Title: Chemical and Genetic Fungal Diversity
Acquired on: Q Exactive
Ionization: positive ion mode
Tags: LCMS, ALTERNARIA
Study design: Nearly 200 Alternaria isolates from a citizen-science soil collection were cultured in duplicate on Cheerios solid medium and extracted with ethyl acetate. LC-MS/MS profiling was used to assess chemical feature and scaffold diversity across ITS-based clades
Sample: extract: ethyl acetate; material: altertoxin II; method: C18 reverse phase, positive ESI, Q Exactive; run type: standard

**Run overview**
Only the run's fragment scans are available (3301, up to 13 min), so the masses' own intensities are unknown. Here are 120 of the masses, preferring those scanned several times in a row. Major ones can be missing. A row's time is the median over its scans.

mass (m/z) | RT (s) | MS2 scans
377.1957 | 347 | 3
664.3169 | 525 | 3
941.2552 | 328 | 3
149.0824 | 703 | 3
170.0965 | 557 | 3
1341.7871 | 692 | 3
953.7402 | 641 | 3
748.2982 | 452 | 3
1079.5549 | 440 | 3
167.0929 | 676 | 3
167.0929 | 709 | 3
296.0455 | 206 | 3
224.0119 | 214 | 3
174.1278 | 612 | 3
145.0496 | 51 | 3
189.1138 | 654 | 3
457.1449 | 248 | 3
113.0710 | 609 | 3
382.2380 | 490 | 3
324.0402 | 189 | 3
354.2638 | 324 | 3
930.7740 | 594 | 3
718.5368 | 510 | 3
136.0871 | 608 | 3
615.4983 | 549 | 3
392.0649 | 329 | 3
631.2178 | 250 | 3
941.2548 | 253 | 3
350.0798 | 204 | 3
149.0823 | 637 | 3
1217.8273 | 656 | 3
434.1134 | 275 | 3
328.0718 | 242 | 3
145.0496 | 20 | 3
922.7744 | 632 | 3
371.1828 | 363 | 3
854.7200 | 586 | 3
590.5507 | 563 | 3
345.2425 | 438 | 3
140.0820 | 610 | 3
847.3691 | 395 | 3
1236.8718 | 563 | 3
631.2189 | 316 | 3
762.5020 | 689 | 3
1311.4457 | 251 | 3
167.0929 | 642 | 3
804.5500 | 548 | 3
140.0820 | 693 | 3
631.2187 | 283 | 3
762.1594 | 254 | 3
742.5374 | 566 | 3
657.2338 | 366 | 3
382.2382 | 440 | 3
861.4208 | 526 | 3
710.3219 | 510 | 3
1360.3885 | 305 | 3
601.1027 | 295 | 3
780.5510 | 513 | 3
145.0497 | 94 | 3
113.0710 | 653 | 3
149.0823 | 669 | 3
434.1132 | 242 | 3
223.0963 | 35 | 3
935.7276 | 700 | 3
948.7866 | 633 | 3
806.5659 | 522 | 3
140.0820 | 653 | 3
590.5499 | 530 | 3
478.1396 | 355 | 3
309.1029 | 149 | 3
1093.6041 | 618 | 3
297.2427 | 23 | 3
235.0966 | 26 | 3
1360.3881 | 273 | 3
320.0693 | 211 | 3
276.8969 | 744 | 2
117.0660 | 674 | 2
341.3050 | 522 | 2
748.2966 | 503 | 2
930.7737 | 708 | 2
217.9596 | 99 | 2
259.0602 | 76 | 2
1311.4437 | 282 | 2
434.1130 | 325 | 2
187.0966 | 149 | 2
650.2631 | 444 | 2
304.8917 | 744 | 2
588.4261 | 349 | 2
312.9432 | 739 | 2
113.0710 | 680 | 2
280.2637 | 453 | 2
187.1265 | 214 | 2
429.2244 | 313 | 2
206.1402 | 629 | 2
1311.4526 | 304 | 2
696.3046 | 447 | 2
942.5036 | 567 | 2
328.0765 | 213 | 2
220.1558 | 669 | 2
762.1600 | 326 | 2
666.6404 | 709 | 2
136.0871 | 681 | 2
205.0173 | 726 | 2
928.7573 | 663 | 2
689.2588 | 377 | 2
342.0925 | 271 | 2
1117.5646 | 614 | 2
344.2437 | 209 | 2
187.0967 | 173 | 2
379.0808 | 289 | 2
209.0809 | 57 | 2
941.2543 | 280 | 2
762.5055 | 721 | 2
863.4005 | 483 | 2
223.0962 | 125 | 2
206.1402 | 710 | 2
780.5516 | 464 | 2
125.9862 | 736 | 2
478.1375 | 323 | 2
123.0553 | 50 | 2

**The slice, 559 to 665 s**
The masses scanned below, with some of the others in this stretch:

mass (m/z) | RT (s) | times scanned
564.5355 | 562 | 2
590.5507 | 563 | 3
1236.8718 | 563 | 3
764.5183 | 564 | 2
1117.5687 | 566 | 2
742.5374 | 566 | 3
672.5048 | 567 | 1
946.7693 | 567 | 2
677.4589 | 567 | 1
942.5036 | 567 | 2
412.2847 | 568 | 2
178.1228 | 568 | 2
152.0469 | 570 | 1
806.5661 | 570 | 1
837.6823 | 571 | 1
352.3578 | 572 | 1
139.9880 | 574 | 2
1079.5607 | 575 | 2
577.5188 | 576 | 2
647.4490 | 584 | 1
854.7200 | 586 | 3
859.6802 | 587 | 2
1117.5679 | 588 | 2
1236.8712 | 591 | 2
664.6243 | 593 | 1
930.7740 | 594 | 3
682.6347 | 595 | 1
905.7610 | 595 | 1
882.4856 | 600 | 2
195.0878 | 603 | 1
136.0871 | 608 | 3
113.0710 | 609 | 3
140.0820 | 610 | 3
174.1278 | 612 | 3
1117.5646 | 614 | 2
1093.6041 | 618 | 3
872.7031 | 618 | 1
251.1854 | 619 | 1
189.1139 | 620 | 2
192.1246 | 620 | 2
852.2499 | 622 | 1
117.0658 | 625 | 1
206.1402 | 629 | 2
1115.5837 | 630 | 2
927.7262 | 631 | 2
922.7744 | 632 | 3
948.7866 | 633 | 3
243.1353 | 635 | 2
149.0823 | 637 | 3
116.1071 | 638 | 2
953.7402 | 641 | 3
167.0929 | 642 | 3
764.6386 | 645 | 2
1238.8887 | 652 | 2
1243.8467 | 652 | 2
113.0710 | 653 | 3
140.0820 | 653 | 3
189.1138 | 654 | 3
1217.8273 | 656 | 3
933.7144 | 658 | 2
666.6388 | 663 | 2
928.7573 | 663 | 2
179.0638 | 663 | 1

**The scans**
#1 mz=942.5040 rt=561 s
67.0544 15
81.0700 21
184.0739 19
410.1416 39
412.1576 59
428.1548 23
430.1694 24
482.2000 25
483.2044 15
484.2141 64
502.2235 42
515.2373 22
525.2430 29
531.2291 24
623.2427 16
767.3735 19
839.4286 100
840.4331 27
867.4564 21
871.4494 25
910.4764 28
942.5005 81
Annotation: Precursor loses CH4O to 910.4764. Fragments with one fitting formula: 81.0700 C6H9+, 67.0544 C5H7+.

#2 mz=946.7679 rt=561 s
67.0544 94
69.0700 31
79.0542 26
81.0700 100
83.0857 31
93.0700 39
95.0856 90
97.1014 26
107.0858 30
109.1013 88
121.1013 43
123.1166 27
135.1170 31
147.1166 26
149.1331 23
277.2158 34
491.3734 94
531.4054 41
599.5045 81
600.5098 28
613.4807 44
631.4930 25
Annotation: Best ion formula, uncertain: C57H104NO9+.
Annotated peaks: 67.0544 C5H7+; 69.0700 C5H9+; 79.0542 C6H7+; 81.0700 C6H9+; 83.0857 C6H11+; 93.0700 C7H9+; 95.0856 C7H11+; 97.1014 C7H13+; 107.0858 C8H11+; 109.1013 C8H13+; 121.1013 C9H13+; 123.1166 C9H15+; 135.1170 C10H15+; 147.1166 C11H15+; 149.1331 C11H17+; 277.2158 C18H29O2+; 491.3734 C30H51O5+; 531.4054 C33H55O5+; 599.5045 C39H67O4+; 631.4930 C39H67O6+

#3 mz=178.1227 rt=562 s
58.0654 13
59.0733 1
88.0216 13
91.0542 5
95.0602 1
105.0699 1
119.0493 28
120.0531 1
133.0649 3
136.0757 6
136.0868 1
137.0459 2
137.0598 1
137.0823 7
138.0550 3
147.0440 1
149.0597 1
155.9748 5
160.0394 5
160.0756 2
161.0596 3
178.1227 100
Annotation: Ion C11H16NO+, likely [M]+ of C11H16NO; structure open.
Annotated peaks: 58.0654 C3H8N+; 91.0542 C7H7+ (C4H9NO lost); 105.0699 C8H9+ (C3H7NO lost); 119.0493 C8H7O+ (C3H9N lost); 133.0649 C9H9O+ (C2H7N lost); 136.0757 C8H10NO+ (C3H6 lost); 178.1227 C11H16NO+ (precursor)
Structure candidates for C11H16NO [M]+, most likely first: (2-formylphenyl)methyl-trimethylazanium, C[N+](C)(C)Cc1ccccc1C=O, p=0.34; trimethyl(phenacyl)azanium, C[N+](C)(C)CC(=O)c1ccccc1, p=0.18; (3-formylphenyl)methyl-trimethylazanium, C[N+](C)(C)Cc1cccc(C=O)c1, p=0.16; (4-formylphenyl)methyl-trimethylazanium, C[N+](C)(C)Cc1ccc(C=O)cc1, p=0.05; none of these, p=0.27

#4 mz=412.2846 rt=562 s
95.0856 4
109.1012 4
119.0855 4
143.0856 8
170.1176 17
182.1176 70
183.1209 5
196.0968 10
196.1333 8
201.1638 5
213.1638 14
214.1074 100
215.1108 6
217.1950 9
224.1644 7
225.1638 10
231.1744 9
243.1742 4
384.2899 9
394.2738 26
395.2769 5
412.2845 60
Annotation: Composition C26H38NO3+; not identified further. Class: Prenol lipids.
Annotated peaks: 119.0855 C9H11+; 143.0856 C11H11+; 170.1176 C9H16NO2+; 182.1176 C10H16NO2+; 196.0968 C10H14NO3+; 196.1333 C11H18NO2+; 201.1638 C15H21+; 213.1638 C16H21+; 217.1950 C16H25+; 224.1644 C13H22NO2+; 225.1638 C17H21+; 231.1744 C16H23O+; 243.1742 C17H23O+; 384.2899 C25H38NO2+ (CO lost); 394.2738 C26H36NO2+ (H2O lost); 412.2845 C26H38NO3+ (precursor)

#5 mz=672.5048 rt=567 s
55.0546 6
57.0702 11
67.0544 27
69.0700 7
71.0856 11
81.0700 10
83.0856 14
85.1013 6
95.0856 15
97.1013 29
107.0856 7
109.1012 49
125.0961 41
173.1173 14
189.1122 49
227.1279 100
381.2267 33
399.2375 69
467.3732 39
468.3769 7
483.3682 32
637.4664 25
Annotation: Best ion formula, uncertain: C37H70NO9+.
Annotated peaks: 55.0546 C4H7+; 57.0702 C4H9+; 67.0544 C5H7+; 69.0700 C5H9+; 71.0856 C5H11+; 81.0700 C6H9+; 83.0856 C6H11+; 85.1013 C6H13+; 95.0856 C7H11+; 97.1013 C7H13+; 107.0856 C8H11+; 109.1012 C8H13+; 125.0961 C8H13O+; 173.1173 C9H17O3+; 189.1122 C9H17O4+; 227.1279 C12H19O4+; 399.2375 C21H35O7+; 467.3732 C28H51O5+; 483.3682 C28H51O6+; 637.4664 C37H65O8+ (H2O + NH3 lost)

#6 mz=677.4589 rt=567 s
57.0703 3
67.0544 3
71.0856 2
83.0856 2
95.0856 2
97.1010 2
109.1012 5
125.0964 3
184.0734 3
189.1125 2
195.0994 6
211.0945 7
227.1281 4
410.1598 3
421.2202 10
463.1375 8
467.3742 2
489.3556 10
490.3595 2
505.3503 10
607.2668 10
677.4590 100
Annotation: Best ion formula, uncertain: C37H66NaO9+.
Annotated peaks: 57.0703 C4H9+; 67.0544 C5H7+; 71.0856 C5H11+; 83.0856 C6H11+; 95.0856 C7H11+; 97.1010 C7H13+; 109.1012 C8H13+; 125.0964 C8H13O+; 189.1125 C9H17O4+; 195.0994 C9H16NaO3+; 211.0945 C9H16NaO4+; 227.1281 C12H19O4+; 421.2202 C21H34NaO7+; 467.3742 C28H51O5+; 489.3556 C28H50NaO5+; 505.3503 C28H50NaO6+; 677.4590 C37H66NaO9+ (precursor)

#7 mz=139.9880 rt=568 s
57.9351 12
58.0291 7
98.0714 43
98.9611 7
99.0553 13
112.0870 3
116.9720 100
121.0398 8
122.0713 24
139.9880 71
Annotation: No annotation.

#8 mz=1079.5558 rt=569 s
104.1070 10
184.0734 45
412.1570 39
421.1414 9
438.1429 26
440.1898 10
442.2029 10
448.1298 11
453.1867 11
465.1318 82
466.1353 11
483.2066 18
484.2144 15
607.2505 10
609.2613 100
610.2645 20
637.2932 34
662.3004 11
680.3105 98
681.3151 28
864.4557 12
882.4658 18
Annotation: Fragments with one fitting formula: 104.1070 C5H14NO+.

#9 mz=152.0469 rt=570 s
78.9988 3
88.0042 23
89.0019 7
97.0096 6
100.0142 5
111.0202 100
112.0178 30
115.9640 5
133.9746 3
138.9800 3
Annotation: Tentative formulas, best first: C4H11NO3P+ 0.08.

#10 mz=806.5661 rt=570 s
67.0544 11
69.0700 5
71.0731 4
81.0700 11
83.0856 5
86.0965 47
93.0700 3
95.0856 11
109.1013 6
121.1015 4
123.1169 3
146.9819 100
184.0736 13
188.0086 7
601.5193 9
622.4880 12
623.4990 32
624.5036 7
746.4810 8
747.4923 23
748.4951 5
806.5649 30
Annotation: Ion C44H82NNaO8P+, likely [M+Na]+ of C44H82NO8P; structure open. Class: Glycerophospholipids.
Annotated peaks: 67.0544 C5H7+; 69.0700 C5H9+; 81.0700 C6H9+; 83.0856 C6H11+; 86.0965 C5H12N+; 95.0856 C7H11+; 109.1013 C8H13+; 146.9819 C2H5NaO4P+; 188.0086 C4H8NNaO4P+; 601.5193 C39H69O4+; 747.4923 C41H73NaO8P+ (C3H9N lost); 806.5649 C44H82NNaO8P+ (precursor)

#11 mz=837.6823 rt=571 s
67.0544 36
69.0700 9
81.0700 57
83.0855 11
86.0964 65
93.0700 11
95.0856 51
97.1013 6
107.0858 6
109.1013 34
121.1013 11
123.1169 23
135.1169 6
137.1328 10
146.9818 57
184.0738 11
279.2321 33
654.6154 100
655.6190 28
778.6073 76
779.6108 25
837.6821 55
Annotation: Ion C47H95N2NaO6P+, likely [M+Na]+ of C47H95N2O6P; structure open. Class: Sphingolipids.
Annotated peaks: 67.0544 C5H7+; 69.0700 C5H9+; 81.0700 C6H9+; 83.0855 C6H11+; 86.0964 C5H12N+; 93.0700 C7H9+; 95.0856 C7H11+; 97.1013 C7H13+; 107.0858 C8H11+; 109.1013 C8H13+; 121.1013 C9H13+; 123.1169 C9H15+; 135.1169 C10H15+; 137.1328 C10H17+; 146.9818 C2H5NaO4P+; 279.2321 C18H31O2+; 654.6154 C42H81NNaO2+; 778.6073 C44H86NNaO6P+ (C3H9N lost); 837.6821 C47H95N2NaO6P+ (precursor)

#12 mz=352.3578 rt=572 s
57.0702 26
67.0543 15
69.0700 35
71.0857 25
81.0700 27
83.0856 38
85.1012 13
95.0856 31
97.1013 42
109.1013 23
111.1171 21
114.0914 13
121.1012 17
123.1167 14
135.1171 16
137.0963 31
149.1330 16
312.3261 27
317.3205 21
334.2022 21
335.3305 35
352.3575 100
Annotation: Ion C23H46NO+, likely [M+H]+ of C23H45NO; structure open.
Annotated peaks: 57.0702 C4H9+; 67.0543 C5H7+; 69.0700 C5H9+; 71.0857 C5H11+; 81.0700 C6H9+; 83.0856 C6H11+; 85.1012 C6H13+; 95.0856 C7H11+; 97.1013 C7H13+; 109.1013 C8H13+; 111.1171 C8H15+; 114.0914 C6H12NO+; 121.1012 C9H13+; 123.1167 C9H15+; 135.1171 C10H15+; 137.0963 C9H13O+; 149.1330 C11H17+; 312.3261 C20H42NO+ (C3H4 lost); 317.3205 C23H41+ (H2O + NH3 lost); 335.3305 C23H43O+ (NH3 lost); 352.3575 C23H46NO+ (precursor)

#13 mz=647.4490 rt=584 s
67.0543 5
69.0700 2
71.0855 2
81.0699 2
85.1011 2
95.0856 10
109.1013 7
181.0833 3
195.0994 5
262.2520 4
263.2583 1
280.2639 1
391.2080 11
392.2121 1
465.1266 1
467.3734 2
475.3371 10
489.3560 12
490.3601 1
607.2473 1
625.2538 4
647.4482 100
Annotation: Best ion formula, uncertain: C36H64NaO8+.
Annotated peaks: 67.0543 C5H7+; 69.0700 C5H9+; 71.0855 C5H11+; 81.0699 C6H9+; 85.1011 C6H13+; 95.0856 C7H11+; 109.1013 C8H13+; 181.0833 C8H14NaO3+; 195.0994 C9H16NaO3+; 391.2080 C20H32NaO6+; 467.3734 C28H51O5+; 647.4482 C36H64NaO8+ (precursor)

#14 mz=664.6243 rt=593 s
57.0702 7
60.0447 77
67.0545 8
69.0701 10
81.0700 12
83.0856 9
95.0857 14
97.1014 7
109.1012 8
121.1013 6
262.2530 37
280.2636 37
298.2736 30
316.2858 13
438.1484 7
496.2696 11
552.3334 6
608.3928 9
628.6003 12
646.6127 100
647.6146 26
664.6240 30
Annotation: Composition C42H82NO4+; not identified further.
Annotated peaks: 57.0702 C4H9+; 60.0447 C2H6NO+; 67.0545 C5H7+; 69.0701 C5H9+; 81.0700 C6H9+; 83.0856 C6H11+; 95.0857 C7H11+; 97.1014 C7H13+; 109.1012 C8H13+; 121.1013 C9H13+; 262.2530 C18H32N+; 280.2636 C18H34NO+; 298.2736 C18H36NO2+; 316.2858 C18H38NO3+; 646.6127 C42H80NO3+ (H2O lost); 664.6240 C42H82NO4+ (precursor)

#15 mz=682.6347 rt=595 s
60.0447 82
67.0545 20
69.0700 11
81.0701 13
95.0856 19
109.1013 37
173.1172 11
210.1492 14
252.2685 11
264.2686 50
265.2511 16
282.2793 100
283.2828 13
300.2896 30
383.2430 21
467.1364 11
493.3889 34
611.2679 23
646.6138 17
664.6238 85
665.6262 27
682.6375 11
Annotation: A weak lead: Cer 42:1;O4, C42H83NO5, [M+H]+.
Annotated peaks: 60.0447 C2H6NO+; 67.0545 C5H7+; 69.0700 C5H9+; 81.0701 C6H9+; 95.0856 C7H11+; 109.1013 C8H13+; 173.1172 C9H17O3+; 210.1492 C12H20NO2+; 252.2685 C17H34N+; 264.2686 C18H34N+; 282.2793 C18H36NO+; 300.2896 C18H38NO2+; 646.6138 C42H80NO3+ (2 H2O lost); 664.6238 C42H82NO4+ (H2O lost); 682.6375 C42H84NO5+ (precursor)

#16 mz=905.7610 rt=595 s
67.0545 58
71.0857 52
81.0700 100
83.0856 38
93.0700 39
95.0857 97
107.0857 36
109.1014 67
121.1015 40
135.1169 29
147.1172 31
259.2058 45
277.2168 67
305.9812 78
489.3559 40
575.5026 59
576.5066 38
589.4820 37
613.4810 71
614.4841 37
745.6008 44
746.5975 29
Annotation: Best ion formula, uncertain: C59H101O6+.
Annotated peaks: 67.0545 C5H7+; 71.0857 C5H11+; 81.0700 C6H9+; 83.0856 C6H11+; 93.0700 C7H9+; 95.0857 C7H11+; 107.0857 C8H11+; 109.1014 C8H13+; 121.1015 C9H13+; 135.1169 C10H15+; 147.1172 C11H15+; 259.2058 C18H27O+; 277.2168 C18H29O2+; 489.3559 C30H49O5+; 575.5026 C37H67O4+; 589.4820 C37H65O5+; 613.4810 C39H65O5+

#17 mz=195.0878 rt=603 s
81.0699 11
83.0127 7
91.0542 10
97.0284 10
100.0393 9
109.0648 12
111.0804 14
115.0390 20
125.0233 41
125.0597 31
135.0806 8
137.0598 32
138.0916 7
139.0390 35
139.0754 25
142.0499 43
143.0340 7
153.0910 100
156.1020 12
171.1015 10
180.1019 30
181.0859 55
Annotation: Fragments with one fitting formula: 156.1020 C8H14NO2+, 142.0499 C6H8NO3+, 139.0390 C7H7O3+, 138.0916 C8H12NO+, 135.0806 C9H11O+, 125.0597 C7H9O2+, 125.0233 C6H5O3+, 100.0393 C4H6NO2+, 91.0542 C7H7+.

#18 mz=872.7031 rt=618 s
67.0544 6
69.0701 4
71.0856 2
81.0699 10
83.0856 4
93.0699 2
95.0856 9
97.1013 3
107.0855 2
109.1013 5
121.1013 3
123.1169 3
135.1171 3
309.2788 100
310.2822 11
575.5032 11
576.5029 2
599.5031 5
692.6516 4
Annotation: Fragments with one fitting formula: 95.0856 C7H11+, 81.0699 C6H9+, 67.0544 C5H7+.

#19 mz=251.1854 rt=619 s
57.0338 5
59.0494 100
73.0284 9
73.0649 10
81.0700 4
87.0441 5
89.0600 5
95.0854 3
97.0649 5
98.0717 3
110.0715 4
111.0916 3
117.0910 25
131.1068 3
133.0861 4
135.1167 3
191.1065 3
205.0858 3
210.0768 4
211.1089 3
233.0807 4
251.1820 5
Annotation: [M+H]+ of C12H26O5; a weak lead is Tetrapropylene glycol, CC(O)COC(C)COC(C)COC(C)CO or something close to it. Class: Organooxygen compounds.
Annotated peaks: 57.0338 C3H5O+; 59.0494 C3H7O+; 73.0284 C3H5O2+; 73.0649 C4H9O+; 87.0441 C4H7O2+; 89.0600 C4H9O2+; 97.0649 C6H9O+; 117.0910 C6H13O2+
Structure candidates for C12H26O5 [M+H]+, most likely first: Tetrapropylene glycol, CC(O)COC(C)COC(C)COC(C)CO, p=0.37; CC(O)COC(C)COCC(C)OCC(C)O, p=0.03; none of these, p=0.60

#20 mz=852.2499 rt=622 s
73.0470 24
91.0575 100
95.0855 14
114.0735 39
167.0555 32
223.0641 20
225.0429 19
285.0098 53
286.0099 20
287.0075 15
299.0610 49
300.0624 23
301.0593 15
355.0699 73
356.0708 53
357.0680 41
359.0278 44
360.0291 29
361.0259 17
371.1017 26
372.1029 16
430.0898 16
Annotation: Reads as siloxane background ion.

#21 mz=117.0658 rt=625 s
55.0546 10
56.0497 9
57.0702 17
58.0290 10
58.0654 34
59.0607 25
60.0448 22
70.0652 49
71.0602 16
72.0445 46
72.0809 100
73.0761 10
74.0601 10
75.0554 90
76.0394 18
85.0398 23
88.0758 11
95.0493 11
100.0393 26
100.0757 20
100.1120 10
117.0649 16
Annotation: Ion C4H9N2O2+, likely [M+H]+ of C4H8N2O2; structure open.
Annotated peaks: 56.0497 C3H6N+ (CH3NO2 lost); 58.0290 C2H4NO+ (C2H5NO lost); 58.0654 C3H8N+ (CHNO2 lost); 59.0607 C2H7N2+ (C2H2O2 lost); 60.0448 C2H6NO+ (C2H3NO lost); 71.0602 C3H7N2+ (CH2O2 lost); 72.0445 C3H6NO+ (CH3NO lost); 73.0761 C3H9N2+ (CO2 lost); 74.0601 C3H8NO+ (HNCO lost); 75.0554 C2H7N2O+ (C2H2O lost); 76.0394 C2H6NO2+ (C2H3N lost); 85.0398 C3H5N2O+ (CH4O lost); 100.0393 C4H6NO2+ (NH3 lost); 117.0649 C4H9N2O2+ (precursor)
Structure candidates for C4H8N2O2 [M+H]+, most likely first: CC(=O)NNC(C)=O, p=0.11; N-Acetylglycinamide, CC(=O)NCC(N)=O, p=0.04; none of these, p=0.85

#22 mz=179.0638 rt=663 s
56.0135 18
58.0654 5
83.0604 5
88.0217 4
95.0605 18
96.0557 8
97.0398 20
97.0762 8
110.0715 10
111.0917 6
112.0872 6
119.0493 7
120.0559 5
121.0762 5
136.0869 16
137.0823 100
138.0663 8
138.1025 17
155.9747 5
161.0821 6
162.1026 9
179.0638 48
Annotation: Fragments with one fitting formula: 121.0762 C7H9N2+, 95.0605 C5H7N2+.

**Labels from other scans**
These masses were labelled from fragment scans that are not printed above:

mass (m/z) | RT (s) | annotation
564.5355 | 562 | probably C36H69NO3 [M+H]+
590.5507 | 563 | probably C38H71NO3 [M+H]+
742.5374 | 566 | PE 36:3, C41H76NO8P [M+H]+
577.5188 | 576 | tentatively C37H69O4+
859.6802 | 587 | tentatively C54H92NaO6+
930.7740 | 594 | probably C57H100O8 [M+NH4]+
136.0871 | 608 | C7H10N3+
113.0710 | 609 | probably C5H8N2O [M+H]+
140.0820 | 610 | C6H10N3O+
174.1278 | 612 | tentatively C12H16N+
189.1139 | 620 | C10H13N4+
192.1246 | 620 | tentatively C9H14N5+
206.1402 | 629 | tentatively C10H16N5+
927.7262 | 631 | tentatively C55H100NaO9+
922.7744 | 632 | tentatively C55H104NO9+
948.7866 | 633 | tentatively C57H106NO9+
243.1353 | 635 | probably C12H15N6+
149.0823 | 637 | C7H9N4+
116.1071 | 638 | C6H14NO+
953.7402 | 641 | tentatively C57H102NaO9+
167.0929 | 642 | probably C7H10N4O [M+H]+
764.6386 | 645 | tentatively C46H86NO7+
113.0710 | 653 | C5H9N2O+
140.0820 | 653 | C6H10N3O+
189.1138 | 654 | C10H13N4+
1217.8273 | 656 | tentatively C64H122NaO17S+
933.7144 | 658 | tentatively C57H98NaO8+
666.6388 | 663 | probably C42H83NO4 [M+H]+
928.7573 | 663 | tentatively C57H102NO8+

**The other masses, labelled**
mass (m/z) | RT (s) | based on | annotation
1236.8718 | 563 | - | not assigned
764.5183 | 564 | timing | probably [M+Na]+ of the molecule that gives 742.5374 (PE 36:3)
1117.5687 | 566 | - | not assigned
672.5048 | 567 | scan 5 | tentatively C37H70NO9+
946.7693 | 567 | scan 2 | tentatively C57H104NO9+
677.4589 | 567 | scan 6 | tentatively C37H66NaO9+
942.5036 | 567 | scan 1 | not assigned
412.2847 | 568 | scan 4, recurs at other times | C26H38NO3+ (perhaps background, or a peak's tail)
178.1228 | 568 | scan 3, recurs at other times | probably C11H16NO [M]+ (perhaps background, or a peak's tail)
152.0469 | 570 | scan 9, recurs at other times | not assigned (perhaps background, or a peak's tail)
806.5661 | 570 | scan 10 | probably C44H82NO8P [M+Na]+
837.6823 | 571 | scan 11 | probably C47H95N2O6P [M+Na]+
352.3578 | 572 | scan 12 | probably C23H45NO [M+H]+
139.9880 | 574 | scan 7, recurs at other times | not assigned (perhaps background, or a peak's tail)
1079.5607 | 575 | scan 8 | not assigned
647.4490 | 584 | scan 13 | tentatively C36H64NaO8+
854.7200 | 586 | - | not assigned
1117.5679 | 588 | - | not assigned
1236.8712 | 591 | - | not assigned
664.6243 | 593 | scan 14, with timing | probably [M+H-H2O]+ of the molecule that gives 682.6347 (tentatively Cer 42:1;O4)
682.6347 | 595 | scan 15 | tentatively Cer 42:1;O4, C42H83NO5 [M+H]+
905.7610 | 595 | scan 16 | tentatively C59H101O6+
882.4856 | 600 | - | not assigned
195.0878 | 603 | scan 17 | not assigned
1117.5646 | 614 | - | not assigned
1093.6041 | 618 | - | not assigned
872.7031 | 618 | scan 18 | not assigned
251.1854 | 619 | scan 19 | tentatively Tetrapropylene glycol or an isomer, C12H26O5 [M+H]+, usually a lab contaminant
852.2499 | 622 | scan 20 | probably a siloxane background ion
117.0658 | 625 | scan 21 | probably C4H8N2O2 [M+H]+
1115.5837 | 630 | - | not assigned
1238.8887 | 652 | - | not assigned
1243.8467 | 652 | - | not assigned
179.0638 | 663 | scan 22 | not assigned

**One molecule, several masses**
- At 566 s, 2 masses probably come from one molecule, PE 36:3 (C41H76NO8P): 742.5374 [M+H]+ and 764.5183 [M+Na]+.
- At 595 s, 2 masses probably come from one molecule, tentatively Cer 42:1;O4 (C42H83NO5): 682.6347 [M+H]+ and 664.6243 [M+H-H2O]+.